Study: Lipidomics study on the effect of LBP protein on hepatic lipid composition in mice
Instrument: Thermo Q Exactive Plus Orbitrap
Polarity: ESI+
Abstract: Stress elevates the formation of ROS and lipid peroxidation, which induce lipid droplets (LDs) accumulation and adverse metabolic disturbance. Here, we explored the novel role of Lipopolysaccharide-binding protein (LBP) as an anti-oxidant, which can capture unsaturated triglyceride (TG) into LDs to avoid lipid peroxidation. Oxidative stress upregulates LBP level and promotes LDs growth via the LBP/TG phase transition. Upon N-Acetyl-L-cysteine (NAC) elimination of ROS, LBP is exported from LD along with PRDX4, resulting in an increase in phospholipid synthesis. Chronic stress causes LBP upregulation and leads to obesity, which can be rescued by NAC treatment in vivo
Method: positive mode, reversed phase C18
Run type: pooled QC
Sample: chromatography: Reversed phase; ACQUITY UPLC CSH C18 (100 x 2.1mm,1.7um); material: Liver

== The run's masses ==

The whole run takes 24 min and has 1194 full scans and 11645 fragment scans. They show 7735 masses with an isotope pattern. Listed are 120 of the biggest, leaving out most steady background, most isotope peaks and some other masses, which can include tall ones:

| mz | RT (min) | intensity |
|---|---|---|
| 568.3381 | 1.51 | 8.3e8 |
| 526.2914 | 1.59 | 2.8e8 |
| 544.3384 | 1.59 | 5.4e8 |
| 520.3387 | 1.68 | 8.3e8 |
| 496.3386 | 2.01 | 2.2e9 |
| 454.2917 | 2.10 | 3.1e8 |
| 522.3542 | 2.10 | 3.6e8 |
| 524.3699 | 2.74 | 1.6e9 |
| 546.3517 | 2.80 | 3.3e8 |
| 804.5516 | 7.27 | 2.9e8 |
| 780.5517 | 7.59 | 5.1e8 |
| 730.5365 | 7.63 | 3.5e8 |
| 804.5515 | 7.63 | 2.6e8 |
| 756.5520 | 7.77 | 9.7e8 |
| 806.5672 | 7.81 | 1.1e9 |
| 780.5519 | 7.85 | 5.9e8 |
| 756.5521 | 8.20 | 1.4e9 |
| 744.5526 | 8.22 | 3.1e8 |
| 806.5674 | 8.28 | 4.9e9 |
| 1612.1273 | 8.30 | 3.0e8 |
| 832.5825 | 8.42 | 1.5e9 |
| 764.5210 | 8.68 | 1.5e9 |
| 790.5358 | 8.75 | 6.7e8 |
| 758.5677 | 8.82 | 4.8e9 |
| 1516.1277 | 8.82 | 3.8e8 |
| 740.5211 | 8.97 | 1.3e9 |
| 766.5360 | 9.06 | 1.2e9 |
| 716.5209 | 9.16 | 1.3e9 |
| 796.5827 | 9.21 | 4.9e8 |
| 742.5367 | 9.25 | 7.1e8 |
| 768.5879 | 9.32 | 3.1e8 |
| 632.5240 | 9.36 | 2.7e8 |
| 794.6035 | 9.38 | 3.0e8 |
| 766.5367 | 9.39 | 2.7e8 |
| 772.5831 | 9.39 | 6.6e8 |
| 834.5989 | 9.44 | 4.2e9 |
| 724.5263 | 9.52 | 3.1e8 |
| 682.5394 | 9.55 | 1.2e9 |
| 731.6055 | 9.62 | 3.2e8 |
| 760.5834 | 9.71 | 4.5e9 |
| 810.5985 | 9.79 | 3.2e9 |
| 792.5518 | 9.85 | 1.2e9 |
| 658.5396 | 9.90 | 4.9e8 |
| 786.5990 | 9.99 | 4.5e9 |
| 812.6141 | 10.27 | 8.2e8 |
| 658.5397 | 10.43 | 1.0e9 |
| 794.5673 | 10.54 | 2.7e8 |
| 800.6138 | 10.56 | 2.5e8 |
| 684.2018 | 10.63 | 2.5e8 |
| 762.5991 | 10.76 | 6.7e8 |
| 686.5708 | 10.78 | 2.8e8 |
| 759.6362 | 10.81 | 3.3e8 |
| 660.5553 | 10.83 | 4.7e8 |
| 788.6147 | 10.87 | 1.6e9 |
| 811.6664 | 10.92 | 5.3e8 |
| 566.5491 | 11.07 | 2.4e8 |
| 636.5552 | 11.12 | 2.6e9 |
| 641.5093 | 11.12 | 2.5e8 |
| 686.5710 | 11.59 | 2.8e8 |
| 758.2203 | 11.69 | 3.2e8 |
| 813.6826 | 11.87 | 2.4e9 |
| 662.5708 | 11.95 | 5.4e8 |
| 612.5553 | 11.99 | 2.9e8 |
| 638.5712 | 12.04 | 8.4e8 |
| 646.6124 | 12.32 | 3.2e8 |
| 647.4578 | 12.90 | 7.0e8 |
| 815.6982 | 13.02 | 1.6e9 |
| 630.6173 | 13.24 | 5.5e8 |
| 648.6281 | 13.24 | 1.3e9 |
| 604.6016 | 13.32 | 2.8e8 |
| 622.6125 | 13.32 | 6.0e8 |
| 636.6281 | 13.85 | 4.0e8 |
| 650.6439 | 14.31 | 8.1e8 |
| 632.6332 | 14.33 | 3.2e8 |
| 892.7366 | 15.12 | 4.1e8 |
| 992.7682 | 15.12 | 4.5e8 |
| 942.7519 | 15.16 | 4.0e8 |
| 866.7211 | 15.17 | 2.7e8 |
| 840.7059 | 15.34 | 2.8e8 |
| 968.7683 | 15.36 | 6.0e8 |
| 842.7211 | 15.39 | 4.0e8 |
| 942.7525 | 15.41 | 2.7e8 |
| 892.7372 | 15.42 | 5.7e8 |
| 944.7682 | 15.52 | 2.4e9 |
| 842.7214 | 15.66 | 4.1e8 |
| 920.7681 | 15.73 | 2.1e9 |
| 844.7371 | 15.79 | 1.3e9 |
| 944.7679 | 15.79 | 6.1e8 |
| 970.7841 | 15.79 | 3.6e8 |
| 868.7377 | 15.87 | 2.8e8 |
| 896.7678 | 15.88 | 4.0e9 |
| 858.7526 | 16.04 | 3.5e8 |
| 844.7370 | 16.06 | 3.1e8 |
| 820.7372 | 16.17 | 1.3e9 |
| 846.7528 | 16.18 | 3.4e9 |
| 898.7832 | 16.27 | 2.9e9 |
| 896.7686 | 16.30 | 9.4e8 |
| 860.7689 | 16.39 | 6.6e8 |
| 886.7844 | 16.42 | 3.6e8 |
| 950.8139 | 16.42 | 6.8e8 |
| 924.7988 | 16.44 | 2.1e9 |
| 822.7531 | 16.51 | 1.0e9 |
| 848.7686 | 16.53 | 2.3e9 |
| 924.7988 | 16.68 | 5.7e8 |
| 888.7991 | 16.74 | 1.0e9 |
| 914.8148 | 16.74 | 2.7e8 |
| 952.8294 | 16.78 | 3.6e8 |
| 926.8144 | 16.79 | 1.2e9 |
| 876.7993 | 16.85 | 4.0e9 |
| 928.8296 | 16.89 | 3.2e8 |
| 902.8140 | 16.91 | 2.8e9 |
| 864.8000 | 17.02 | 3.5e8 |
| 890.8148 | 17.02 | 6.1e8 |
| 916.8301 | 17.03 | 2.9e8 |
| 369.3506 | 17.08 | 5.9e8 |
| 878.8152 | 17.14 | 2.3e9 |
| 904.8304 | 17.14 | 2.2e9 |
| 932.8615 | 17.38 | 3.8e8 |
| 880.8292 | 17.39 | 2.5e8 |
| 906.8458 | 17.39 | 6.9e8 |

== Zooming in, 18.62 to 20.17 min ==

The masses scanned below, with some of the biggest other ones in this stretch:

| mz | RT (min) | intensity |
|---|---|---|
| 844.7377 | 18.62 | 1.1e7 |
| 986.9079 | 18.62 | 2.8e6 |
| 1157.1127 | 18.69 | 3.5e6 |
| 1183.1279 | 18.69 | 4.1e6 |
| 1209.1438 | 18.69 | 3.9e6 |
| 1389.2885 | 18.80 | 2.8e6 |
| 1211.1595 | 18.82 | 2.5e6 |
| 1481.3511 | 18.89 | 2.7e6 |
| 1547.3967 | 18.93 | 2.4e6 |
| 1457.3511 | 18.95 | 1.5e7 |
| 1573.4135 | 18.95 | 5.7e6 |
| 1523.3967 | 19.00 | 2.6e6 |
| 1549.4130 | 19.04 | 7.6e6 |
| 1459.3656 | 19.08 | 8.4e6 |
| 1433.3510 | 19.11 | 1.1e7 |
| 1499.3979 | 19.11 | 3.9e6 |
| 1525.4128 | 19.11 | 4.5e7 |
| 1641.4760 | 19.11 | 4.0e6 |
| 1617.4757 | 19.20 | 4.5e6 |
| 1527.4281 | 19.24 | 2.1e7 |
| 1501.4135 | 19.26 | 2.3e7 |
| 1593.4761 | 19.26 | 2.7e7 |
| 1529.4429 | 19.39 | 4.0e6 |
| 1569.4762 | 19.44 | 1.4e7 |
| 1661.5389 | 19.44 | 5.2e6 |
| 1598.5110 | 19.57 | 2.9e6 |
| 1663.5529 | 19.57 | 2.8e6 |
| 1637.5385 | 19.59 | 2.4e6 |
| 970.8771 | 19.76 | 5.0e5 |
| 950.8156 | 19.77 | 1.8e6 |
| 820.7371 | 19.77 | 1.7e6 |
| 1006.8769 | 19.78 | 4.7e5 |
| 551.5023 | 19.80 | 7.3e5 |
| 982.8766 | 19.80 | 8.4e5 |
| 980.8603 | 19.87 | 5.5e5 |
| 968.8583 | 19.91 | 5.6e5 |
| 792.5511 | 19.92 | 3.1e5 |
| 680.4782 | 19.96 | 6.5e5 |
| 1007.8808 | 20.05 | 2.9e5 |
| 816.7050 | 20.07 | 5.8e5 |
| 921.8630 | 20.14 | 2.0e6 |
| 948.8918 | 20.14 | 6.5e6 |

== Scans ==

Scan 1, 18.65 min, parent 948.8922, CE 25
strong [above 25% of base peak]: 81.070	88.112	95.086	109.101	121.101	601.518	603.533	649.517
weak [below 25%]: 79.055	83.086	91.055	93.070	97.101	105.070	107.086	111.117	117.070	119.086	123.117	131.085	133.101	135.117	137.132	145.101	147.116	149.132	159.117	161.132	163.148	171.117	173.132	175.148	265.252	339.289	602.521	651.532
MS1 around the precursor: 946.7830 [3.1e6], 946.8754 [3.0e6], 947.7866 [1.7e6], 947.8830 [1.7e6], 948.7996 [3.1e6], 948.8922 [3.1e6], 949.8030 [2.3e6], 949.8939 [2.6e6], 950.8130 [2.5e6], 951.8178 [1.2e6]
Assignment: Best ion formula, uncertain: C60H118NO6+. (p = 0.72).
Assigned peaks:
  339.289 = C21H39O3+
  265.252 = C18H33O+
  175.148 = C13H19+
  173.132 = C13H17+
  171.117 = C13H15+
  163.148 = C12H19+
  161.132 = C12H17+
  159.117 = C12H15+
  149.132 = C11H17+
  147.116 = C11H15+
  145.101 = C11H13+
  137.132 = C10H17+
  135.117 = C10H15+
  133.101 = C10H13+
  131.085 = C10H11+
  123.117 = C9H15+
  121.101 = C9H13+
  119.086 = C9H11+
  117.070 = C9H9+
  111.117 = C8H15+
  109.101 = C8H13+
  107.086 = C8H11+
  105.070 = C8H9+
  97.101 = C7H13+
  95.086 = C7H11+
  93.070 = C7H9+
  91.055 = C7H7+
  83.086 = C6H11+
  81.070 = C6H9+
  79.055 = C6H7+

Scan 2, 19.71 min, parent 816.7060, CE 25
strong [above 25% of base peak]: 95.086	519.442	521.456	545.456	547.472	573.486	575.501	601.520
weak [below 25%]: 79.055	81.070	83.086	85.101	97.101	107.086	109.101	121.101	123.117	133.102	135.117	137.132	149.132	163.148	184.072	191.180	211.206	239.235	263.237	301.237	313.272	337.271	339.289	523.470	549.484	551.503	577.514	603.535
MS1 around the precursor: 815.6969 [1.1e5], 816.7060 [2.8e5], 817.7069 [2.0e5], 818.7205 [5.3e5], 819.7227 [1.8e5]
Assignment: Level 3: TG 48:4 | C51H90O6 | [M+NH4]+.
Assigned peaks:
  603.535 = C39H71O4+
  601.520 = C39H69O4+
  551.503 = C35H67O4+
  547.472 = C35H63O4+
  545.456 = C35H61O4+
  521.456 = C33H61O4+
  519.442 = C33H59O4+
  339.289 = C21H39O3+
  301.237 = C17H33O4+
  263.237 = C18H31O+
  211.206 = C14H27O+
  191.180 = C14H23+
  163.148 = C12H19+
  149.132 = C11H17+
  135.117 = C10H15+
  133.102 = C10H13+
  123.117 = C9H15+
  121.101 = C9H13+
  109.101 = C8H13+
  107.086 = C8H11+
  97.101 = C7H13+
  95.086 = C7H11+
  85.101 = C6H13+
  83.086 = C6H11+
  81.070 = C6H9+
  79.055 = C6H7+

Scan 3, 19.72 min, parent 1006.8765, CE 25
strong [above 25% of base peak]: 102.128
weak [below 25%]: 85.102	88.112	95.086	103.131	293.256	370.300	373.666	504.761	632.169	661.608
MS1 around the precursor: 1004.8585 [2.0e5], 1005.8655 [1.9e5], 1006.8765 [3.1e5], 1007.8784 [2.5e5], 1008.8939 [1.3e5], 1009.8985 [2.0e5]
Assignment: Best ion formula, uncertain: C63H117NNaO6+. Another ion of the same compound would help confirm this. (p = 0.81).
Assigned peaks:
  102.128 = C6H16N+
  88.112 = C5H14N+

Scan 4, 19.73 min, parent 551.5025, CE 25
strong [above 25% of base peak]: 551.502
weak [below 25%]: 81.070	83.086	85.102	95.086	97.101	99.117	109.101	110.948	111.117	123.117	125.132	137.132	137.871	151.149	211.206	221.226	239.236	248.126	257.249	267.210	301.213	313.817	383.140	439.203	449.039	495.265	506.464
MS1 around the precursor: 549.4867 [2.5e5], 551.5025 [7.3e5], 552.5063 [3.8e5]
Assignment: Ion formula C35H67O4+; adduct and structure open. (p = 1.00). Class: Glycerolipids.
Assigned peaks:
  551.502 = C35H67O4+ (precursor)
  267.210 = C20H27+
  257.249 = C16H33O2+
  239.236 = C16H31O+
  221.226 = C16H29+
  211.206 = C14H27O+
  151.149 = C11H19+
  137.132 = C10H17+
  125.132 = C9H17+
  123.117 = C9H15+
  111.117 = C8H15+
  109.101 = C8H13+
  99.117 = C7H15+
  97.101 = C7H13+
  95.086 = C7H11+
  85.102 = C6H13+
  83.086 = C6H11+
  81.070 = C6H9+

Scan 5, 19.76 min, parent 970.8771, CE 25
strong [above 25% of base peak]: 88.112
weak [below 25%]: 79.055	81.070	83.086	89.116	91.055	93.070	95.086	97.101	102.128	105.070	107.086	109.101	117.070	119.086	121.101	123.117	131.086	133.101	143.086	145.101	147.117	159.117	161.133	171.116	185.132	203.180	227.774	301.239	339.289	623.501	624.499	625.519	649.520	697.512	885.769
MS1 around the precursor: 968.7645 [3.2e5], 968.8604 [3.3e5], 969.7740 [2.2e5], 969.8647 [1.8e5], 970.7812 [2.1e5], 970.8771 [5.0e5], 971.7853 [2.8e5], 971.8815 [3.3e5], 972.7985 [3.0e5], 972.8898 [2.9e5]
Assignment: Best ion formula, uncertain: C60H117NNaO6+. Another ion of the same compound would help confirm this. (p = 0.69).
Assigned peaks:
  145.101 = C11H13+
  133.101 = C10H13+
  121.101 = C9H13+
  119.086 = C9H11+
  109.101 = C8H13+
  107.086 = C8H11+
  105.070 = C8H9+
  102.128 = C6H16N+
  95.086 = C7H11+
  93.070 = C7H9+
  91.055 = C7H7+
  88.112 = C5H14N+
  81.070 = C6H9+
  79.055 = C6H7+

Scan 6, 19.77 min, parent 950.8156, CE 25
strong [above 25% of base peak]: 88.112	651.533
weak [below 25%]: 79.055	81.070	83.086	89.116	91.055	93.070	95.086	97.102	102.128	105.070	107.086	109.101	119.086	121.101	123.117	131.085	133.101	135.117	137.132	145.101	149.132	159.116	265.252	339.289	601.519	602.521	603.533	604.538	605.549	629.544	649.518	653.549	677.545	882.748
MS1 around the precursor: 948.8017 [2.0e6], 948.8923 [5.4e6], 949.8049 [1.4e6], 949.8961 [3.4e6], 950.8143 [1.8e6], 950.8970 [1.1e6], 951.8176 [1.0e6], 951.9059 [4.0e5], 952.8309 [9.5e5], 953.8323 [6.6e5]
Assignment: Ion formula C61H108NO6+; adduct and structure open. (p = 0.98). Class: Glycerolipids.
Assigned peaks:
  653.549 = C43H73O4+
  651.533 = C43H71O4+
  649.518 = C43H69O4+
  605.549 = C39H73O4+
  601.519 = C39H69O4+
  339.289 = C21H39O3+
  135.117 = C10H15+
  133.101 = C10H13+
  131.085 = C10H11+
  123.117 = C9H15+
  121.101 = C9H13+
  119.086 = C9H11+
  109.101 = C8H13+
  107.086 = C8H11+
  105.070 = C8H9+
  97.102 = C7H13+
  95.086 = C7H11+
  93.070 = C7H9+
  91.055 = C7H7+
  83.086 = C6H11+
  81.070 = C6H9+
  79.055 = C6H7+

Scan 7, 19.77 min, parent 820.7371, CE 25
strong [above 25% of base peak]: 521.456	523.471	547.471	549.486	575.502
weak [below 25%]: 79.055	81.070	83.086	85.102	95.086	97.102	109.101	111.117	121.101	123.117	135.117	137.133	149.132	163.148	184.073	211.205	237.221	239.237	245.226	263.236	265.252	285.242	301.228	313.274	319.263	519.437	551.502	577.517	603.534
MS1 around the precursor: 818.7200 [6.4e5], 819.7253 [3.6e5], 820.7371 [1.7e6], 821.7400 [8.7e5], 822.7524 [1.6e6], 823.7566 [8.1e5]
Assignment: Level 3: TG 48:2 | C51H94O6 | [M+NH4]+. Only the total of carbons and double bonds is known.
Assigned peaks:
  603.534 = C39H71O4+
  575.502 = C37H67O4+
  547.471 = C35H63O4+
  523.471 = C33H63O4+
  521.456 = C33H61O4+
  313.274 = C19H37O3+
  263.236 = C18H31O+
  239.237 = C16H31O+
  137.133 = C10H17+
  135.117 = C10H15+
  123.117 = C9H15+
  121.101 = C9H13+
  109.101 = C8H13+
  97.102 = C7H13+
  95.086 = C7H11+
  85.102 = C6H13+
  83.086 = C6H11+
  81.070 = C6H9+

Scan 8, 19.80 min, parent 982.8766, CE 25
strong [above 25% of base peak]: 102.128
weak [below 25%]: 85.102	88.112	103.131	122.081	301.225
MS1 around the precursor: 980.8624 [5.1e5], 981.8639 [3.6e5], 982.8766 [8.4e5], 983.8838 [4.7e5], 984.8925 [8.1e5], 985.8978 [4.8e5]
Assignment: Best ion formula, uncertain: C61H117NNaO6+. Another ion of the same compound would help confirm this. (p = 0.68).
Assigned peaks:
  122.081 = C4H12NO3+
  102.128 = C6H16N+

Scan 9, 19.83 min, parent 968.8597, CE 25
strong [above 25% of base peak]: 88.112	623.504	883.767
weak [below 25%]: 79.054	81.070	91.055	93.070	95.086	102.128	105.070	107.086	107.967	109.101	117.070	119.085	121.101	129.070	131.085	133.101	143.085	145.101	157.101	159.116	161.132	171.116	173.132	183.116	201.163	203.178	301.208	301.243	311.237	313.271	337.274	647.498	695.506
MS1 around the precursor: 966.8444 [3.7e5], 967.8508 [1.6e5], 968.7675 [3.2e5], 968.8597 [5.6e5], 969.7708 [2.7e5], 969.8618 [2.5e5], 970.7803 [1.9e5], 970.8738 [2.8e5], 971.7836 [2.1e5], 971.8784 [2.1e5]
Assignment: Best ion formula, uncertain: C60H115NNaO6+. Another ion of the same compound would help confirm this. (p = 0.62).
Assigned peaks:
  173.132 = C13H17+
  133.101 = C10H13+
  131.085 = C10H11+
  121.101 = C9H13+
  119.085 = C9H11+
  109.101 = C8H13+
  107.086 = C8H11+
  105.070 = C8H9+
  102.128 = C6H16N+
  95.086 = C7H11+
  93.070 = C7H9+
  91.055 = C7H7+
  88.112 = C5H14N+
  81.070 = C6H9+

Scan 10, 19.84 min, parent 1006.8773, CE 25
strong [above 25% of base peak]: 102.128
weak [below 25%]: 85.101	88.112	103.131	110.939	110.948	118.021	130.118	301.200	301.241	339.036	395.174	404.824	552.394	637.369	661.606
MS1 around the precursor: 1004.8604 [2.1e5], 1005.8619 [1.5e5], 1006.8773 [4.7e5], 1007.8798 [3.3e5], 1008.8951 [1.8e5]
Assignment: Best ion formula, uncertain: C65H116NO6+. (p = 0.79)

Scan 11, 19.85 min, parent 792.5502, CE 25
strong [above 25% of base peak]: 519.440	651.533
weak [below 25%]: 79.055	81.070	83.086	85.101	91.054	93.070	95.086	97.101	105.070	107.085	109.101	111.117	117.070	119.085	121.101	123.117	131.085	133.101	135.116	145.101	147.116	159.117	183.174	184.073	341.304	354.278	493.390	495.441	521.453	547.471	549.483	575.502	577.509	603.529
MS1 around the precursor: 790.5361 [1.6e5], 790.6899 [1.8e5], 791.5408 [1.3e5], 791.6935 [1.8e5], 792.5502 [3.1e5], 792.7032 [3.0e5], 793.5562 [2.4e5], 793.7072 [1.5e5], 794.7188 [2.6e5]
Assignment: Best ion formula, uncertain: C45H79NO8P+.

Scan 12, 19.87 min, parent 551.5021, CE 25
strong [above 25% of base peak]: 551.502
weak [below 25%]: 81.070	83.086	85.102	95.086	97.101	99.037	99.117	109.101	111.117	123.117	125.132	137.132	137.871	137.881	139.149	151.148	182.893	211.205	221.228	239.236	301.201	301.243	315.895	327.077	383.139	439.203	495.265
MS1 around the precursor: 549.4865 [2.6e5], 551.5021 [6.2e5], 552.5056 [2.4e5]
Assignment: Ion formula C35H67O4+; adduct and structure open. (p = 0.98). Class: Glycerolipids.
Assigned peaks:
  551.502 = C35H67O4+ (precursor)
  221.228 = C16H29+
  211.205 = C14H27O+
  151.148 = C11H19+
  139.149 = C10H19+
  137.132 = C10H17+
  125.132 = C9H17+
  123.117 = C9H15+
  111.117 = C8H15+
  109.101 = C8H13+
  99.117 = C7H15+
  97.101 = C7H13+
  95.086 = C7H11+
  85.102 = C6H13+
  83.086 = C6H11+
  81.070 = C6H9+

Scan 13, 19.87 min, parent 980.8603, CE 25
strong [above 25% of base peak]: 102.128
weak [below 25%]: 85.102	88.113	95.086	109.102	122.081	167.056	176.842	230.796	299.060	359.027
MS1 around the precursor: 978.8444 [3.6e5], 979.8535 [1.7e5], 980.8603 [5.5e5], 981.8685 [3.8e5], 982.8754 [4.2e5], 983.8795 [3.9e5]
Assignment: Best ion formula, uncertain: C63H114NO6+. (p = 0.81)

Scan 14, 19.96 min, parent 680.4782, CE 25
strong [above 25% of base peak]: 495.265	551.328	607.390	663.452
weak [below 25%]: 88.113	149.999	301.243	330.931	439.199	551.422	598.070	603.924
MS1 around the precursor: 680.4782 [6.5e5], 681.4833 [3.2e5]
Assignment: [M+NH4]+ of C42H63O4P; probably Tris(2,4-di-tert-butylphenyl)phosphate, CC(C)(C)c1ccc(OP(=O)(Oc2ccc(C(C)(C)C)cc2C(C)(C)C)Oc2ccc(C(C)(C)C)cc2C(C)(C)C)c(C(C)(C)C)c1 or a near isomer. (p = 0.76). Class: Organic phosphoric acids and derivatives.
Possible structures for C42H63O4P [M+NH4]+ (probability):
  Tris(2,4-di-tert-butylphenyl)phosphate, CC(C)(C)c1ccc(OP(=O)(Oc2ccc(C(C)(C)C)cc2C(C)(C)C)Oc2ccc(C(C)(C)C)cc2C(C)(C)C)c(C(C)(C)C)c1 (0.36)
  tris(3,5-ditert-butylphenyl) phosphate, CC(C)(C)c1cc(OP(=O)(Oc2cc(C(C)(C)C)cc(C(C)(C)C)c2)Oc2cc(C(C)(C)C)cc(C(C)(C)C)c2)cc(C(C)(C)C)c1 (0.04)
  not listed (0.60)
Assigned peaks:
  663.452 = C42H64O4P+
  607.390 = C38H56O4P+
  551.328 = C34H48O4P+
  495.265 = C30H40O4P+

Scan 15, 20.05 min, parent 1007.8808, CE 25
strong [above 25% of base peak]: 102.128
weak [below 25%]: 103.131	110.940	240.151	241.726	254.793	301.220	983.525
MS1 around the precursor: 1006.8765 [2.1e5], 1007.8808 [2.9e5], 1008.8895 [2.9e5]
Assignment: Best ion formula, uncertain: C65H116NO6+. What was isolated is the M+1 isotope of that ion. (p = 0.75)

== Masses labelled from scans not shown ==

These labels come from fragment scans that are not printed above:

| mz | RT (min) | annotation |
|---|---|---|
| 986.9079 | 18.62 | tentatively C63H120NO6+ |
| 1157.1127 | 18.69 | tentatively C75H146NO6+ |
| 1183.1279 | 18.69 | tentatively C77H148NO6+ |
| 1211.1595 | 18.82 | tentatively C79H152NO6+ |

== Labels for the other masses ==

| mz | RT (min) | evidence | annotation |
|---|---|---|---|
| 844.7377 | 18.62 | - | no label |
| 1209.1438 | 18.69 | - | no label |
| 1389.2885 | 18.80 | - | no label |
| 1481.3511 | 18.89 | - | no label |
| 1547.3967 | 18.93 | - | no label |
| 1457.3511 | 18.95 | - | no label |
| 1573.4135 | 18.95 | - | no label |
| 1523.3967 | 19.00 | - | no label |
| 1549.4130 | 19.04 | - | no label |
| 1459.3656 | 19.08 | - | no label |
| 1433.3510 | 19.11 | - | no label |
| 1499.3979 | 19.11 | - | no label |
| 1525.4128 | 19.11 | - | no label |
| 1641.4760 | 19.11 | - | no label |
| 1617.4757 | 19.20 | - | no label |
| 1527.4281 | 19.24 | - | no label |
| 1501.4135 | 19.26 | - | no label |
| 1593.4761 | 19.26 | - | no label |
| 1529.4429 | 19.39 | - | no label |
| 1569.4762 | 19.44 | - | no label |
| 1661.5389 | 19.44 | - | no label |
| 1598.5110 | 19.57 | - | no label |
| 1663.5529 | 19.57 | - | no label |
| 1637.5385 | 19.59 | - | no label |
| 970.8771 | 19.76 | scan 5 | tentatively C60H117NNaO6+ |
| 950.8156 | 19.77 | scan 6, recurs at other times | C61H108NO6+ (perhaps background, or a peak's tail) |
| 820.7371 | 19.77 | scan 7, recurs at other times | TG 48:2, C51H94O6 [M+NH4]+ (perhaps background, or a peak's tail) |
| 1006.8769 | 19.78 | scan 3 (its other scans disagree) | tentatively C63H117NNaO6+ |
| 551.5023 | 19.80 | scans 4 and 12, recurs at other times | C35H67O4+ (perhaps background, or a peak's tail) |
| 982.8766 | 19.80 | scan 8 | tentatively C61H117NNaO6+ |
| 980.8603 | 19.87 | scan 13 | tentatively C63H114NO6+ |
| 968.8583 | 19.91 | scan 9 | tentatively C60H115NNaO6+ |
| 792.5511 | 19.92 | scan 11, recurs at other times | tentatively C45H79NO8P+ (perhaps background, or a peak's tail) |
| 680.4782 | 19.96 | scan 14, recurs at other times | likely Tris(2,4-di-tert-butylphenyl)phosphate or an isomer, C42H63O4P [M+NH4]+, usually a lab contaminant (perhaps background, or a peak's tail) |
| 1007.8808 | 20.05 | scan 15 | perhaps an isotope peak of C65H116NO6+ |
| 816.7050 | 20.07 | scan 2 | TG 48:4, C51H90O6 [M+NH4]+ |
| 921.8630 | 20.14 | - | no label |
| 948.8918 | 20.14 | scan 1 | tentatively C60H118NO6+ |